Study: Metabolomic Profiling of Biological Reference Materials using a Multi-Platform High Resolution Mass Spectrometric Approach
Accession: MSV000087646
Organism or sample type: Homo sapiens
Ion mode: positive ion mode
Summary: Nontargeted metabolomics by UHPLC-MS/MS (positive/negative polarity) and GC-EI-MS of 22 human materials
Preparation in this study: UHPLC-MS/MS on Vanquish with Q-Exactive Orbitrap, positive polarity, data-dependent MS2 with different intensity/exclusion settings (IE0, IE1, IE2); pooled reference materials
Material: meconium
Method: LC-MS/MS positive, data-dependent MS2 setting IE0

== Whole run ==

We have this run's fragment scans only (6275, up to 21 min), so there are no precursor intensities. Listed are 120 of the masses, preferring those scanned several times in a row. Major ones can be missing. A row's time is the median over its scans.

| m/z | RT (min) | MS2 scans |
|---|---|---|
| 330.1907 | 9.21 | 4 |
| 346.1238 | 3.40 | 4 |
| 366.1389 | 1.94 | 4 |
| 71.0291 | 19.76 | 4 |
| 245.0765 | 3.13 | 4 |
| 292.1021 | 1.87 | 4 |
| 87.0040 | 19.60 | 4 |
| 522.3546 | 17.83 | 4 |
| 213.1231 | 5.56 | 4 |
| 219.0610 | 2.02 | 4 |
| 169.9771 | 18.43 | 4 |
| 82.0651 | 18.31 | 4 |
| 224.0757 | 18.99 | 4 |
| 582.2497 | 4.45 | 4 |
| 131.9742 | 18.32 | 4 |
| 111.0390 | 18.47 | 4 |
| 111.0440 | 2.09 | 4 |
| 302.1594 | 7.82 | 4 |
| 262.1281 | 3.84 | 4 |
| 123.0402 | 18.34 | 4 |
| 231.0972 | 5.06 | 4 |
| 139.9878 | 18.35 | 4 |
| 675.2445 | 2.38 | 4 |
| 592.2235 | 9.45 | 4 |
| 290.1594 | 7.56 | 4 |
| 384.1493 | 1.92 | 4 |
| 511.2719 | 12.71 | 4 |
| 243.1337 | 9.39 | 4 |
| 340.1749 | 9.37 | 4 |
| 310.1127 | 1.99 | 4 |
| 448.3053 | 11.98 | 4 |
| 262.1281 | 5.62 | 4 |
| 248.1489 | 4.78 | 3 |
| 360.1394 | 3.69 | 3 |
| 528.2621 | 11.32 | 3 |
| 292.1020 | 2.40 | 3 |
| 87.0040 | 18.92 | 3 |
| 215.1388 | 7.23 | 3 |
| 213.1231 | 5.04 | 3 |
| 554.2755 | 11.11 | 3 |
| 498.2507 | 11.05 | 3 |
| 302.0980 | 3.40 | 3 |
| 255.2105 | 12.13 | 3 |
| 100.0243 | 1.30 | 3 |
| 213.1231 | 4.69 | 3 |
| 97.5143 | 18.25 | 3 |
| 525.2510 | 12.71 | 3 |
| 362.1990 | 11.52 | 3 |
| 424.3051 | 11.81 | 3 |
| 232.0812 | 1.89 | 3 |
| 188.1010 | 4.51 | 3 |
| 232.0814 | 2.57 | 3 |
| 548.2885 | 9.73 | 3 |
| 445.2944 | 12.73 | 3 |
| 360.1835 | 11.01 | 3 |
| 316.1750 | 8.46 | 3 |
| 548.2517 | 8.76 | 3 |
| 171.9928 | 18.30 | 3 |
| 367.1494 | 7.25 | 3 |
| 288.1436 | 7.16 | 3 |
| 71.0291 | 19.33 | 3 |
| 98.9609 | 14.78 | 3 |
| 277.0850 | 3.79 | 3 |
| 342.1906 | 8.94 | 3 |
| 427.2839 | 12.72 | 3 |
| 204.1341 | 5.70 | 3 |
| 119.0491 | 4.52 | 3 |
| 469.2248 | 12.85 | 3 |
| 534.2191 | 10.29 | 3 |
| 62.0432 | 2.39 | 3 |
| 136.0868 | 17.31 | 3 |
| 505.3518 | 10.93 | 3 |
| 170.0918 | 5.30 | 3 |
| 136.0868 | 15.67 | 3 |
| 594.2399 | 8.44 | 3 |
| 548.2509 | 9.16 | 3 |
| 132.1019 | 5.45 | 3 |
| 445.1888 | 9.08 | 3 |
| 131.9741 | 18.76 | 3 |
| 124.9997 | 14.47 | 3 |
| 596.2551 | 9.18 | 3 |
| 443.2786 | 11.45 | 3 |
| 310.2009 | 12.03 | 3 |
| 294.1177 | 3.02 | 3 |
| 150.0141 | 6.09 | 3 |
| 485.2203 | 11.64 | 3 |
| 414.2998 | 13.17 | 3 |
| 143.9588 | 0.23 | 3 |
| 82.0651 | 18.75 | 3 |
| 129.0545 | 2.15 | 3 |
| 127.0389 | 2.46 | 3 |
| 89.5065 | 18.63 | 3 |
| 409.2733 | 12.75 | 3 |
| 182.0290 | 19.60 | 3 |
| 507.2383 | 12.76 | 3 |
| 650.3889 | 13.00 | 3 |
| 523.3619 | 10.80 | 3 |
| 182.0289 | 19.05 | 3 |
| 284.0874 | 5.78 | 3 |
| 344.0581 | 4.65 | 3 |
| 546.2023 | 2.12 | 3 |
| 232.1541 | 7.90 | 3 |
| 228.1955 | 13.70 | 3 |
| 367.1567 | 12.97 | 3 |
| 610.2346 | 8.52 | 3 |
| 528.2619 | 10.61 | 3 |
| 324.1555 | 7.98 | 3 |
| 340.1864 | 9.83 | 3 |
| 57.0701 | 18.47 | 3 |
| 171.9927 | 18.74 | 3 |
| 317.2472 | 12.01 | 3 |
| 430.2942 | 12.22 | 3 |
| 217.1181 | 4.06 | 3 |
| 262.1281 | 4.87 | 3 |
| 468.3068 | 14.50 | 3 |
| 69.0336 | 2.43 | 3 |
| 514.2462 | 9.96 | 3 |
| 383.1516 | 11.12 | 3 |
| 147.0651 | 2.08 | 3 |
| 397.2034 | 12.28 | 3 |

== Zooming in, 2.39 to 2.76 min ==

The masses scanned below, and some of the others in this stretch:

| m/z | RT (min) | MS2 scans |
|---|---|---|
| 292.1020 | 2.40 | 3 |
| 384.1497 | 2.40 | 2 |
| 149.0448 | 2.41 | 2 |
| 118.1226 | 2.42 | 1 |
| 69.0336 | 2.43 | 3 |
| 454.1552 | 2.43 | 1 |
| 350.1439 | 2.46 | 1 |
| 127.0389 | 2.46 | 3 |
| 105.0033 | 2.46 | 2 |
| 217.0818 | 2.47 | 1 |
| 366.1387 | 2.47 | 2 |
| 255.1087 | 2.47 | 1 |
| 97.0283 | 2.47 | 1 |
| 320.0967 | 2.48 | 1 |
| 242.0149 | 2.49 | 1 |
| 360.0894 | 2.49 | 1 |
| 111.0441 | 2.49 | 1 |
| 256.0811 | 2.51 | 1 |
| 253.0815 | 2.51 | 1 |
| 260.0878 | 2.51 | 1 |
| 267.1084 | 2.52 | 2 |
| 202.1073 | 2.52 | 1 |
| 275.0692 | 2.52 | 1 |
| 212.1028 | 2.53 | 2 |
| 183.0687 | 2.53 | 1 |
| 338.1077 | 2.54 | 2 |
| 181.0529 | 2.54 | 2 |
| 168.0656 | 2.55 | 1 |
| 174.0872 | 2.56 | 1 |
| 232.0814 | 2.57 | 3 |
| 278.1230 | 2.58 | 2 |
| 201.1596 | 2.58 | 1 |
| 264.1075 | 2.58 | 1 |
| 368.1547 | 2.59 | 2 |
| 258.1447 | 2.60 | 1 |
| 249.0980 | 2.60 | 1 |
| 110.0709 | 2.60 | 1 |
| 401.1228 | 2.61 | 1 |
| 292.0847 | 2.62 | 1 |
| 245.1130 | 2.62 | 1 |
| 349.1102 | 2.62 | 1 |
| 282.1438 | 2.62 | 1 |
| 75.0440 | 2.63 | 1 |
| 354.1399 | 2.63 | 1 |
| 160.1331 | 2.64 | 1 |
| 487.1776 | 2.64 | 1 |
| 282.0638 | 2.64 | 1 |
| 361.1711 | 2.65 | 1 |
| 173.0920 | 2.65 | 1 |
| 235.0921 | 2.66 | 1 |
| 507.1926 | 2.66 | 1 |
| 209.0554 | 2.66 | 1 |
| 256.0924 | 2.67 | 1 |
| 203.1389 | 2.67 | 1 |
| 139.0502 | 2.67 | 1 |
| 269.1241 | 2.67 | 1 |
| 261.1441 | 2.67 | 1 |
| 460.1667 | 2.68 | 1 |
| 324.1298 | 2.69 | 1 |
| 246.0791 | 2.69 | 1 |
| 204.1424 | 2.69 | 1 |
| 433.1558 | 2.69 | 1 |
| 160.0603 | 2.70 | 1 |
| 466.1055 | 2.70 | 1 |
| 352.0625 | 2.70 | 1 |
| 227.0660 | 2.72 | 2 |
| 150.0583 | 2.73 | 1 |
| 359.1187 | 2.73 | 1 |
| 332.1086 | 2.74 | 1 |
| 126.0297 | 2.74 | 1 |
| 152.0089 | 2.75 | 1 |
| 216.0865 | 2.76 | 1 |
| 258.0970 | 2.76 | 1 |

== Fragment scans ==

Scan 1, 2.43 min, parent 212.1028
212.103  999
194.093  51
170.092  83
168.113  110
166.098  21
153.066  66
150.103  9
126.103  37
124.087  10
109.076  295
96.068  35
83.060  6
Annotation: Likely N-Acetyl-3-methylhistidine, CC(=O)NC(Cc1cncn1C)C(=O)O (C9H13N3O3, [M+H]+).
Peaks: 109.076: C6H9N2+ | 126.103: C6H12N3+ (loss of C3H2O3) | 153.066: C7H9N2O2+ from *C(Cc1cncn1C)C(=O)O | 166.098: C8H12N3O+ (loss of CH2O2) | 168.113: C8H14N3O+ (loss of CO2) | 170.092: C7H12N3O2+ (loss of C2H2O) | 194.093: C9H12N3O2+ (loss of H2O) | 212.103: precursor
Candidates for C9H13N3O3 [M+H]+, with the chance of each: 71% N-Acetyl-3-methylhistidine, CC(=O)NC(Cc1cncn1C)C(=O)O | 7% N-Acetyl-1-methyl-histidine, CC(=O)NC(Cc1cn(C)cn1)C(=O)O | 22% something else

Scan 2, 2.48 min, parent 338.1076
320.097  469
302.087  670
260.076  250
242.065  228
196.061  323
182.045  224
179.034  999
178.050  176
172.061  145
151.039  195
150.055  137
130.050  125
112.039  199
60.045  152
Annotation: C12H20NO10+; most likely C12H19NO10 as [M+H]+. No structure assigned. Class: Organooxygen compounds.
Peaks: 60.045: C2H6NO+ | 112.039: C5H6NO2+ | 130.050: C5H8NO3+ | 150.055: C8H8NO2+ | 151.039: C8H7O3+ | 172.061: C7H10NO4+ | 178.050: C9H8NO3+ | 179.034: C9H7O4+ | 182.045: C8H8NO4+ | 196.061: C9H10NO4+ | 242.065: C10H12NO6+ | 260.076: C10H14NO7+ (loss of C2H6O3) | 302.087: C12H16NO8+ (loss of 2 H2O) | 320.097: C12H18NO9+ (loss of H2O)

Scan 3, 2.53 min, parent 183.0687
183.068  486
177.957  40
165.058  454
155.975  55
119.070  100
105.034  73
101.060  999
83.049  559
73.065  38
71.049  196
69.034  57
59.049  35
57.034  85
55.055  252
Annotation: C6H15O4S+; most likely C6H14O4S as [M+H]+. No structure assigned.
Peaks: 55.055: C4H7+ | 57.034: C3H5O+ | 69.034: C4H5O+ | 71.049: C4H7O+ | 83.049: C5H7O+ | 101.060: C5H9O2+ | 119.070: C5H11O3+ (loss of CH4OS) | 165.058: C6H13O3S+ (loss of H2O) | 183.068: precursor

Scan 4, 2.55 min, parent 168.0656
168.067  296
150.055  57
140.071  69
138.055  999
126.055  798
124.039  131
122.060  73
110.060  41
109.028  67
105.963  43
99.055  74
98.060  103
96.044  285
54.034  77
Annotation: Ion formula C8H10NO3+; adduct and structure open. May be an in-source fragment.
Peaks: 54.034: C3H4N+ | 96.044: C5H6NO+ (loss of C3H4O2) | 98.060: C5H8NO+ (loss of C3H2O2) | 109.028: C6H5O2+ (loss of C2H5NO) | 110.060: C6H8NO+ (loss of C2H2O2) | 122.060: C7H8NO+ (loss of CH2O2) | 124.039: C6H6NO2+ (loss of C2H4O) | 126.055: C6H8NO2+ (loss of C2H2O) | 138.055: C7H8NO2+ (loss of CH2O) | 140.071: C7H10NO2+ (loss of CO) | 150.055: C8H8NO2+ (loss of H2O) | 168.067: precursor

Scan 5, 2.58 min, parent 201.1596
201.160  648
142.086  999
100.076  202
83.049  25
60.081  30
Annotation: Ion formula C10H21N2O2+; adduct and structure open.
Peaks: 100.076: C5H10NO+ | 142.086: C7H12NO2+ (loss of C3H9N) | 201.160: precursor
Candidates for C10H21N2O2 [M]+, with the chance of each: 14% CC(=O)CC(C[N+](C)(C)C)NC(C)=O (in silico) | 5% CC(=O)NC(=O)CCCC[N+](C)(C)C (in silico) | 81% something else

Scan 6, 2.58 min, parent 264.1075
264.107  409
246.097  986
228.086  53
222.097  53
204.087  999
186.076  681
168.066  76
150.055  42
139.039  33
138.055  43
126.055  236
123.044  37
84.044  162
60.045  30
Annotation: C10H18NO7+; most likely C10H17NO7 as [M+H]+. No structure assigned.
Peaks: 84.044: C4H6NO+ | 126.055: C6H8NO2+ | 138.055: C7H8NO2+ | 150.055: C8H8NO2+ | 168.066: C8H10NO3+ | 186.076: C8H12NO4+ (loss of C2H6O3) | 204.087: C8H14NO5+ (loss of C2H4O2) | 222.097: C8H16NO6+ (loss of C2H2O) | 228.086: C10H14NO5+ (loss of 2 H2O) | 246.097: C10H16NO6+ (loss of H2O) | 264.107: precursor

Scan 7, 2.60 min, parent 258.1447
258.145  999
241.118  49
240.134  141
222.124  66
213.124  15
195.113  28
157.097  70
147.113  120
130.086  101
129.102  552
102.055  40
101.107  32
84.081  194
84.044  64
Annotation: Ion formula C11H20N3O4+; adduct and structure open.
Peaks: 84.044: C4H6NO+ | 84.081: C5H10N+ | 101.107: C5H13N2+ | 102.055: C4H8NO2+ | 129.102: C6H13N2O+ | 130.086: C6H12NO2+ | 147.113: C6H15N2O2+ | 157.097: C7H13N2O2+ | 195.113: C10H15N2O2+ (loss of CH5NO2) | 222.124: C11H16N3O2+ (loss of 2 H2O) | 240.134: C11H18N3O3+ (loss of H2O) | 241.118: C11H17N2O4+ (loss of NH3) | 258.145: precursor

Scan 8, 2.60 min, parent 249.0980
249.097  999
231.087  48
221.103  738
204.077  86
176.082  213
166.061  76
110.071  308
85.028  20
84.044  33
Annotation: Ion formula C11H13N4O3+; adduct and structure open. Class: Carboxylic acids and derivatives.
Peaks: 84.044: C4H6NO+ | 110.071: C5H8N3+ | 166.061: C7H8N3O2+ (loss of C4H5NO) | 176.082: C9H10N3O+ (loss of C2H3NO2) | 204.077: C10H10N3O2+ (loss of CH3NO) | 221.103: C10H13N4O2+ (loss of CO) | 231.087: C11H11N4O2+ (loss of H2O) | 249.097: precursor

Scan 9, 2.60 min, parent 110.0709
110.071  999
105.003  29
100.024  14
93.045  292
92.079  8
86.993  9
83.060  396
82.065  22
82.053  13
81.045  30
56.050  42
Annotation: Ion formula C5H8N3+; adduct and structure open.
Peaks: 56.050: C3H6N+ (loss of C2H2N2) | 81.045: C4H5N2+ (loss of CH3N) | 83.060: C4H7N2+ (loss of HCN) | 93.045: C5H5N2+ (loss of NH3) | 110.071: precursor

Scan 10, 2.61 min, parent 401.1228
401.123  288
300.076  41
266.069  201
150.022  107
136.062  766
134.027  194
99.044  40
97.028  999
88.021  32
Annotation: Tentatively Nc1ncnc2c1ncn2C1OC(CS(=O)CCC(N)C(=O)O)C(O)C1O (C14H20N6O6S, [M+H]+). Class: 5'-deoxyribonucleosides.
Peaks: 97.028: C5H5O2+ | 99.044: C5H7O2+ | 134.027: C4H8NO2S+ | 136.062: C5H6N5+ | 150.022: C4H8NO3S+ | 266.069: C9H16NO6S+ | 300.076: C10H14N5O4S+ | 401.123: precursor
Candidates for C14H20N6O6S [M+H]+, with the chance of each: 64% Nc1ncnc2c1ncn2C1OC(CS(=O)CCC(N)C(=O)O)C(O)C1O | 36% something else

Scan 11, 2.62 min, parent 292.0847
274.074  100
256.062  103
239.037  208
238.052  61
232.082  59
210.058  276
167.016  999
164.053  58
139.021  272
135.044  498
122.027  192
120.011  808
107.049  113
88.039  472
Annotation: Tentatively Hawkinsin, NC(CSC1CC(O)C=CC1(O)CC(=O)O)C(=O)O (C11H17NO6S, [M+H]+). Class: Carboxylic acids and derivatives.
Peaks: 88.039: C3H6NO2+ | 107.049: C7H7O+ | 120.011: C3H6NO2S+ | 122.027: C3H8NO2S+ | 135.044: C8H7O2+ | 139.021: C7H7OS+ | 164.053: C9H10NS+ | 167.016: C8H7O2S+ | 210.058: C10H12NO2S+ | 232.082: C9H14NO6+ (loss of C2H4S) | 238.052: C11H12NO3S+ (loss of 3 H2O) | 239.037: C11H11O4S+ (loss of 2 H2O + NH3) | 274.074: C11H16NO5S+ (loss of H2O)
Candidates for C11H17NO6S [M+H]+, with the chance of each: 60% Hawkinsin, NC(CSC1CC(O)C=CC1(O)CC(=O)O)C(=O)O | 40% something else

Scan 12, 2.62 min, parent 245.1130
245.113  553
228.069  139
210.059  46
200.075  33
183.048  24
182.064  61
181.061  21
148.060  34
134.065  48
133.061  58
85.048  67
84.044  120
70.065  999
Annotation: [M+H]+ of C10H16N2O5; probably Prolylglutamic acid, O=C(O)CCC(NC(=O)C1CCCN1)C(=O)O or a near isomer.
Peaks: 70.065: C4H8N+ | 84.044: C4H6NO+ | 133.061: C4H9N2O3+ | 245.113: precursor

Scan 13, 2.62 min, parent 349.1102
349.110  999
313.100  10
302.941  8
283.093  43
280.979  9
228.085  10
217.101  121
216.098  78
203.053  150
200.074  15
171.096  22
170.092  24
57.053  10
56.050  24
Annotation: Precursor loses C6H10O4 to 203.053. Low-mass fragments fit 170.092 C7H12N3O2+, 56.050 C3H6N+.

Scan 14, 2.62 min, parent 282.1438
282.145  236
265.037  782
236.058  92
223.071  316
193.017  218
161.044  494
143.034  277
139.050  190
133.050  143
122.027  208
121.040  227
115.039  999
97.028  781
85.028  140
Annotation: Precursor loses C3H9N to 223.071. Low-mass fragments fit 143.034 C6H7O4+, 139.050 C6H7N2O2+, 133.050 C5H9O4+, 115.039 C5H7O3+, 97.028 C5H5O2+, 85.028 C4H5O2+.

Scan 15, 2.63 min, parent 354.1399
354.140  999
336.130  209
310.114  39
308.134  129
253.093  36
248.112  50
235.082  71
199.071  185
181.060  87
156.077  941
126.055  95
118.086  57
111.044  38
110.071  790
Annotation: Ion formula C14H20N5O6+; adduct and structure open.
Peaks: 110.071: C5H8N3+ | 111.044: C6H7O2+ | 118.086: C5H12NO2+ | 126.055: C6H8NO2+ | 156.077: C6H10N3O2+ | 181.060: C8H9N2O3+ | 199.071: C8H11N2O4+ | 235.082: C10H11N4O3+ | 248.112: C10H18NO6+ | 308.134: C13H18N5O4+ (loss of CH2O2) | 310.114: C12H16N5O5+ (loss of C2H4O) | 336.130: C14H18N5O5+ (loss of H2O) | 354.140: precursor

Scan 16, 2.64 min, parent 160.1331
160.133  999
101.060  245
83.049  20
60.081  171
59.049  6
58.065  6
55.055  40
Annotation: Ion formula C8H18NO2+; adduct and structure open.
Peaks: 55.055: C4H7+ | 60.081: C3H10N+ | 83.049: C5H7O+ | 101.060: C5H9O2+ (loss of C3H9N) | 160.133: precursor

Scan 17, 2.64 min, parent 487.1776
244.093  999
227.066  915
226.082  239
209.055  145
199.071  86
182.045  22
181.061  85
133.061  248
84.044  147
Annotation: Ion formula probably C18H27N6O10+.
Peaks: 84.044: C4H6NO+ | 133.061: C4H9N2O3+ | 181.061: C8H9N2O3+ | 199.071: C8H11N2O4+ | 209.055: C9H9N2O4+ | 226.082: C9H12N3O4+ | 227.066: C9H11N2O5+ | 244.093: C9H14N3O5+

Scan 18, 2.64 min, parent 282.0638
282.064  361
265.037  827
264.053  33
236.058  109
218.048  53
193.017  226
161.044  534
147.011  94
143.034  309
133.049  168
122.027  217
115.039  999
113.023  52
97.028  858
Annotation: C9H16NO7S+; most likely C9H15NO7S as [M+H]+. No structure assigned.
Peaks: 97.028: C5H5O2+ | 113.023: C5H5O3+ | 115.039: C5H7O3+ | 122.027: C3H8NO2S+ | 133.049: C5H9O4+ | 143.034: C6H7O4+ | 147.011: C5H7O3S+ | 161.044: C6H9O5+ | 193.017: C6H9O5S+ (loss of C3H7NO2) | 218.048: C8H12NO4S+ (loss of CH2O2 + H2O) | 236.058: C8H14NO5S+ (loss of CH2O2) | 265.037: C9H13O7S+ (loss of NH3) | 282.064: precursor

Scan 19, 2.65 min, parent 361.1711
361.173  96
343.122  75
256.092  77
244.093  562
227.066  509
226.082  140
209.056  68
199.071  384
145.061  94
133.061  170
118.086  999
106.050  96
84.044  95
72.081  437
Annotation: C14H25N4O7+; most likely C14H24N4O7 as [M+H]+. No structure assigned.
Peaks: 72.081: C4H10N+ | 84.044: C4H6NO+ | 106.050: C3H8NO3+ | 118.086: C5H12NO2+ | 133.061: C4H9N2O3+ | 145.061: C5H9N2O3+ | 199.071: C8H11N2O4+ | 226.082: C9H12N3O4+ | 227.066: C9H11N2O5+ | 244.093: C9H14N3O5+ | 256.092: C10H14N3O5+ | 361.173: precursor

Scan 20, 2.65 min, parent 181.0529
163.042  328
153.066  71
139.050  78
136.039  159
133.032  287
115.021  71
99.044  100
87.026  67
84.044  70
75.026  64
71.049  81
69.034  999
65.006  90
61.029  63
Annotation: Ion formula C6H13O4S+; adduct and structure open.
Peaks: 61.029: C2H5O2+ | 65.006: CH5OS+ | 69.034: C4H5O+ | 71.049: C4H7O+ | 75.026: C3H7S+ | 87.026: C4H7S+ (loss of C2H6O4) | 99.044: C5H7O2+ | 115.021: C5H7OS+ | 133.032: C5H9O2S+ (loss of CH4O2) | 163.042: C6H11O3S+ (loss of H2O)

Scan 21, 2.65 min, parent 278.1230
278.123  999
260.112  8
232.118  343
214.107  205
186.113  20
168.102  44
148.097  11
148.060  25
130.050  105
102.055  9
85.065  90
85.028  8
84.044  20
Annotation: C11H20NO7+; most likely C11H19NO7 as [M+H]+. No structure assigned. Class: Carboxylic acids and derivatives.
Peaks: 84.044: C4H6NO+ | 85.065: C5H9O+ | 130.050: C5H8NO3+ | 148.060: C5H10NO4+ | 168.102: C9H14NO2+ | 186.113: C9H16NO3+ (loss of C2H4O4) | 214.107: C10H16NO4+ (loss of CH2O2 + H2O) | 232.118: C10H18NO5+ (loss of CH2O2) | 278.123: precursor

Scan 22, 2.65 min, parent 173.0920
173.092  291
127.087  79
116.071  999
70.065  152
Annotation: Glycyl-L-proline, NCC(=O)N1CCCC1C(=O)O or a close isomer (C7H12N2O3, [M+H]+).
Peaks: 70.065: C4H8N+ | 116.071: C5H10NO2+ (loss of C2H3NO) | 127.087: C6H11N2O+ (loss of CH2O2) | 173.092: precursor

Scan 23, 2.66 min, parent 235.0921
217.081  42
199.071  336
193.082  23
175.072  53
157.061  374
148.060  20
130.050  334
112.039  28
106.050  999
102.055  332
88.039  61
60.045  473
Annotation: C8H15N2O6+; most likely C8H14N2O6 as [M+H]+. No structure assigned.
Peaks: 60.045: C2H6NO+ | 88.039: C3H6NO2+ | 102.055: C4H8NO2+ | 106.050: C3H8NO3+ | 130.050: C5H8NO3+ | 157.061: C6H9N2O3+ (loss of C2H6O3) | 175.072: C6H11N2O4+ (loss of C2H4O2) | 199.071: C8H11N2O4+ (loss of 2 H2O) | 217.081: C8H13N2O5+ (loss of H2O)
Candidates for C8H14N2O6 [M+H]+, with the chance of each: 13% CC(=O)NC(CO)C(=O)NC(CO)C(=O)O (in silico) | 87% something else

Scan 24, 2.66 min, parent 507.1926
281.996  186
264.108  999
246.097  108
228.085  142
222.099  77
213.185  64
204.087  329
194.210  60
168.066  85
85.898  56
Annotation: Low-mass fragments fit 168.066 C8H10NO3+. Tentative formulas, best first: C19H31N4O12+, score 0.18.

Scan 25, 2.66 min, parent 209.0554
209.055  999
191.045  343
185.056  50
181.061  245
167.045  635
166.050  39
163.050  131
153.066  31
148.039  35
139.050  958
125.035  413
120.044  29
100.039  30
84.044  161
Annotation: Ion formula C9H9N2O4+; adduct and structure open.
Peaks: 84.044: C4H6NO+ | 125.035: C5H5N2O2+ (loss of C4H4O2) | 139.050: C6H7N2O2+ (loss of C3H2O2) | 163.050: C8H7N2O2+ (loss of CH2O2) | 166.050: C8H8NO3+ (loss of HNCO) | 167.045: C7H7N2O3+ (loss of C2H2O) | 181.061: C8H9N2O3+ (loss of CO) | 191.045: C9H7N2O3+ (loss of H2O) | 209.055: precursor

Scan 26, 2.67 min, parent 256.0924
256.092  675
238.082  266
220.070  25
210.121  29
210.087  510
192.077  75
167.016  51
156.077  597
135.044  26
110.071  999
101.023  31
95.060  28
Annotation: Ion formula C10H14N3O5+; adduct and structure open. Class: Carboxylic acids and derivatives.
Peaks: 110.071: C5H8N3+ | 156.077: C6H10N3O2+ | 192.077: C9H10N3O2+ (loss of CH2O2 + H2O) | 210.087: C9H12N3O3+ (loss of CH2O2) | 238.082: C10H12N3O4+ (loss of H2O) | 256.092: precursor

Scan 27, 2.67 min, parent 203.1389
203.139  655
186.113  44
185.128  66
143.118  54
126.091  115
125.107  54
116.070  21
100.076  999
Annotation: Ion formula C9H19N2O3+; adduct and structure open. Class: Carboxylic acids and derivatives.
Peaks: 100.076: C5H10NO+ | 125.107: C7H13N2+ (loss of C2H6O3) | 126.091: C7H12NO+ (loss of C2H7NO2) | 143.118: C7H15N2O+ (loss of C2H4O2) | 185.128: C9H17N2O2+ (loss of H2O) | 186.113: C9H16NO3+ (loss of NH3) | 203.139: precursor

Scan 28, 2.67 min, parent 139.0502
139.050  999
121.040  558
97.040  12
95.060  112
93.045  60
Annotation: [M+H]+ of Urocanic acid (C6H6N2O2); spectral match. n1c[nH]cc1C=CC(=O)O.
Peaks: 93.045: C5H5N2+ (loss of CH2O2) | 95.060: C5H7N2+ (loss of CO2) | 97.040: C4H5N2O+ (loss of C2H2O) | 121.040: C6H5N2O+ (loss of H2O) | 139.050: precursor

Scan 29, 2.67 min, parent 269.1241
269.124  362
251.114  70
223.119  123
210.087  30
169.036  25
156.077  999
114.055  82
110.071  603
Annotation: Neutral formula C11H16N4O4 ([M+H]+); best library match N-Acetyl-L-carnosine, SMILES CC(=O)NCCC(=O)NC(Cc1cnc[nH]1)C(=O)O. Stereochemistry is not determined.
Peaks: 110.071: C5H8N3+ histidine immonium | 114.055: C5H8NO2+ from *C(=O)CCNC(C)=O | 156.077: C6H10N3O2+ from *NC(Cc1cnc[nH]1)C(=O)O | 210.087: C9H12N3O3+ from *CCC(=O)NC(Cc1cnc[nH]1)C(=O)O | 223.119: C10H15N4O2+ (loss of CH2O2) | 251.114: C11H15N4O3+ (loss of H2O) | 269.124: precursor

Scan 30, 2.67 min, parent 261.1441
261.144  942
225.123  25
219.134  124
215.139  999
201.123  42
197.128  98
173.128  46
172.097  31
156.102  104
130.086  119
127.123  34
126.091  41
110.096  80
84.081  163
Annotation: [M+H]+ of C11H20N2O5; a weak lead is CC(=O)NC(CCCCNC(C)C(=O)O)C(=O)O or something close to it. Class: Carboxylic acids and derivatives.
Peaks: 84.081: C5H10N+ | 110.096: C7H12N+ | 126.091: C7H12NO+ | 130.086: C6H12NO2+ | 156.102: C8H14NO2+ | 173.128: C8H17N2O2+ (loss of C3H4O3) | 197.128: C10H17N2O2+ (loss of CH2O2 + H2O) | 201.123: C9H17N2O3+ (loss of C2H4O2) | 215.139: C10H19N2O3+ (loss of CH2O2) | 219.134: C9H19N2O4+ (loss of C2H2O) | 261.144: precursor
Candidates for C11H20N2O5 [M+H]+, with the chance of each: 38% CC(=O)NC(CCCCNC(C)C(=O)O)C(=O)O | 62% something else

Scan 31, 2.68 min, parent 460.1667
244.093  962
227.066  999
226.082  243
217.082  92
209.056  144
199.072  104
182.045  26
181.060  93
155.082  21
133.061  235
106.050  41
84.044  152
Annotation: Low-mass fragments fit 84.044 C4H6NO+. Possible markers: 84.044 (glutamate or glutamine fragment).

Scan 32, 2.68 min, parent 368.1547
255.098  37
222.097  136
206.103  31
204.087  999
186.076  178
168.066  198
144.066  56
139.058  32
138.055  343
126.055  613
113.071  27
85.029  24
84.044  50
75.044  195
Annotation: C14H26NO10+; most likely C14H25NO10 as [M+H]+. No structure assigned.
Peaks: 75.044: C3H7O2+ | 84.044: C4H6NO+ | 126.055: C6H8NO2+ | 138.055: C7H8NO2+ | 144.066: C6H10NO3+ | 168.066: C8H10NO3+ | 186.076: C8H12NO4+ | 204.087: C8H14NO5+ | 222.097: C8H16NO6+
Candidates for C14H25NO10 [M+H]+, with the chance of each: 19% CC(=O)NC1C(O)OC(CO)C(O)C1OC1OC(C)C(O)C(O)C1O | 7% alpha-Fucp-(1->4)-GlcpNAc, CC(=O)NC1C(O)OC(CO)C(OC2OC(C)C(O)C(O)C2O)C1O | 74% something else

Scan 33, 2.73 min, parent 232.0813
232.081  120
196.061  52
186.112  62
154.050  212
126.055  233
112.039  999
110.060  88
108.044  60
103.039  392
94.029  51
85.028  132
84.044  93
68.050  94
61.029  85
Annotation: Ion formula C9H14NO6+; adduct and structure open.
Peaks: 61.029: C2H5O2+ | 68.050: C4H6N+ | 84.044: C4H6NO+ | 85.028: C4H5O2+ | 94.029: C5H4NO+ | 103.039: C4H7O3+ | 108.044: C6H6NO+ | 110.060: C6H8NO+ | 112.039: C5H6NO2+ | 126.055: C6H8NO2+ | 154.050: C7H8NO3+ (loss of C2H6O3) | 196.061: C9H10NO4+ (loss of 2 H2O) | 232.081: precursor

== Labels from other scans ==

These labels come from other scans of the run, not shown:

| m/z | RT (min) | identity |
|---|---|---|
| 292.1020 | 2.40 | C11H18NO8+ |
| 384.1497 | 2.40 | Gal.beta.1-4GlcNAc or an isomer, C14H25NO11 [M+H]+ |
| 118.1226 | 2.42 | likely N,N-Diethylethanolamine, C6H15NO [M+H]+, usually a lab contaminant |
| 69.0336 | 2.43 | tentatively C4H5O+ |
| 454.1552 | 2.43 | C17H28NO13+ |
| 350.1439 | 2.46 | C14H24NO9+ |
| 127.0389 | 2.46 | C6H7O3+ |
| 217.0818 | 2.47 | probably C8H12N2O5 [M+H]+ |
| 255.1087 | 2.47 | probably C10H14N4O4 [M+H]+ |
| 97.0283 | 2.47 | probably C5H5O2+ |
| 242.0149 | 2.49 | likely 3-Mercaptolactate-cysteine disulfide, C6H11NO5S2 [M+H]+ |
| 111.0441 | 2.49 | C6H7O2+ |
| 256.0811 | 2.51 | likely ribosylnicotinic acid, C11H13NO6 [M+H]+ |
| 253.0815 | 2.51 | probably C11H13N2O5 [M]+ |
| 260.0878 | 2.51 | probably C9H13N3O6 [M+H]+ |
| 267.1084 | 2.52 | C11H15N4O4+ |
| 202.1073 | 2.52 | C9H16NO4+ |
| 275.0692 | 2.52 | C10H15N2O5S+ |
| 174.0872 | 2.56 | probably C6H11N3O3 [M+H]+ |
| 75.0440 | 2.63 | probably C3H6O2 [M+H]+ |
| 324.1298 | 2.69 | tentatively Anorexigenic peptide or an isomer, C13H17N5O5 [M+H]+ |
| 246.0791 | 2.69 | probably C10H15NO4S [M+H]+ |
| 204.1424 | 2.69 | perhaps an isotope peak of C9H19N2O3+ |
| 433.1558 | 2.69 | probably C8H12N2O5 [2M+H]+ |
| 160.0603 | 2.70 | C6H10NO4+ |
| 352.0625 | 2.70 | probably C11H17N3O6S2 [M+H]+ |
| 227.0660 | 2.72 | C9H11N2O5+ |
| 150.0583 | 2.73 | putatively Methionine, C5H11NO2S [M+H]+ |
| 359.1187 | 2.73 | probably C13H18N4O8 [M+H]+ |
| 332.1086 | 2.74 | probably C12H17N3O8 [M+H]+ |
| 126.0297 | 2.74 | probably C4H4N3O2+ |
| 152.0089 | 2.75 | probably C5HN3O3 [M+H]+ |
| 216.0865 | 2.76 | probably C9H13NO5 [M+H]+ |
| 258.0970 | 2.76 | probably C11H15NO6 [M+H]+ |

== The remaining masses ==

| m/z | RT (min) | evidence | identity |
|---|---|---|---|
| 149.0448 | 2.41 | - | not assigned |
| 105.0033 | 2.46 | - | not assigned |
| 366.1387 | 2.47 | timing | probably [M+H-H2O]+ of the molecule that gives 384.1497 (Gal.beta.1-4GlcNAc or an isomer) |
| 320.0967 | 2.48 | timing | probably [M+H-H2O]+ of the molecule that gives 338.1077 (C12H19NO10) |
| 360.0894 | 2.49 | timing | probably [M+Na]+ of the molecule that gives 338.1077 (C12H19NO10) |
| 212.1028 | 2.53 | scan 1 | likely N-Acetyl-3-methylhistidine, C9H13N3O3 [M+H]+ |
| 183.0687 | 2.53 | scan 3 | probably C6H14O4S [M+H]+ |
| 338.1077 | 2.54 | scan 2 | probably C12H19NO10 [M+H]+ |
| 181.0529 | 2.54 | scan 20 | C6H13O4S+ |
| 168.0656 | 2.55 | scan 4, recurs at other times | C8H10NO3+ (perhaps background, or a peak's tail) |
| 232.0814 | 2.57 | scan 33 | C9H14NO6+ |
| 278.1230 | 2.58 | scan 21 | probably C11H19NO7 [M+H]+ |
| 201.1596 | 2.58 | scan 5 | C10H21N2O2+ |
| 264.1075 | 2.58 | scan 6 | probably C10H17NO7 [M+H]+ |
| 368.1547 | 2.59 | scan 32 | probably C14H25NO10 [M+H]+ |
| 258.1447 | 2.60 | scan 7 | C11H20N3O4+ |
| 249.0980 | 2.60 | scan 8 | C11H13N4O3+ |
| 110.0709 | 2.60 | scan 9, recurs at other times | C5H8N3+ (perhaps background, or a peak's tail) |
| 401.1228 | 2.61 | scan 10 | tentatively Nc1ncnc2c1ncn2C1OC(CS(=O)CCC(N)C(=O)O)C(O)C1O, C14H20N6O6S [M+H]+ |
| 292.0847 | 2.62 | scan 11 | tentatively Hawkinsin, C11H17NO6S [M+H]+ |
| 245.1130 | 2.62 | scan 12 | likely Prolylglutamic acid or an isomer, C10H16N2O5 [M+H]+ |
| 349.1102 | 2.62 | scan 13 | not assigned |
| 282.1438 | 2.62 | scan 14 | not assigned |
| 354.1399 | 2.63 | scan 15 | C14H20N5O6+ |
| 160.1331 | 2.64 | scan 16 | C8H18NO2+ |
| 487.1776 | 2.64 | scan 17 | tentatively C18H27N6O10+ |
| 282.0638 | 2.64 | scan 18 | probably C9H15NO7S [M+H]+ |
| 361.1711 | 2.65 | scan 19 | probably C14H24N4O7 [M+H]+ |
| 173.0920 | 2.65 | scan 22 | Glycyl-L-proline or an isomer, C7H12N2O3 [M+H]+ |
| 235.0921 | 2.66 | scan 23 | probably C8H14N2O6 [M+H]+ |
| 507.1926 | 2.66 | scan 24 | not assigned |
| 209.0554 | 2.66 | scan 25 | C9H9N2O4+ |
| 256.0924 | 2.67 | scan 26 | C10H14N3O5+ |
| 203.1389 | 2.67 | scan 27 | C9H19N2O3+ |
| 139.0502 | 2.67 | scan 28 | putatively Urocanic acid, C6H6N2O2 [M+H]+ |
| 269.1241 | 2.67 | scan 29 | putatively N-Acetyl-L-carnosine, C11H16N4O4 [M+H]+ |
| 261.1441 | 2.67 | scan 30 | tentatively CC(=O)NC(CCCCNC(C)C(=O)O)C(=O)O or an isomer, C11H20N2O5 [M+H]+ |
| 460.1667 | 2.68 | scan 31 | not assigned |
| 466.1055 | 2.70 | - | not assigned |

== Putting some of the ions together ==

- At 2.40 min, 2 masses probably come from one molecule, Gal.beta.1-4GlcNAc or an isomer (C14H25NO11): 384.1497 [M+H]+ and 366.1387 [M+H-H2O]+.
- At 2.54 min, 3 masses probably come from one molecule, C12H19NO10: 338.1077 [M+H]+, 360.0894 [M+Na]+ and 320.0967 [M+H-H2O]+.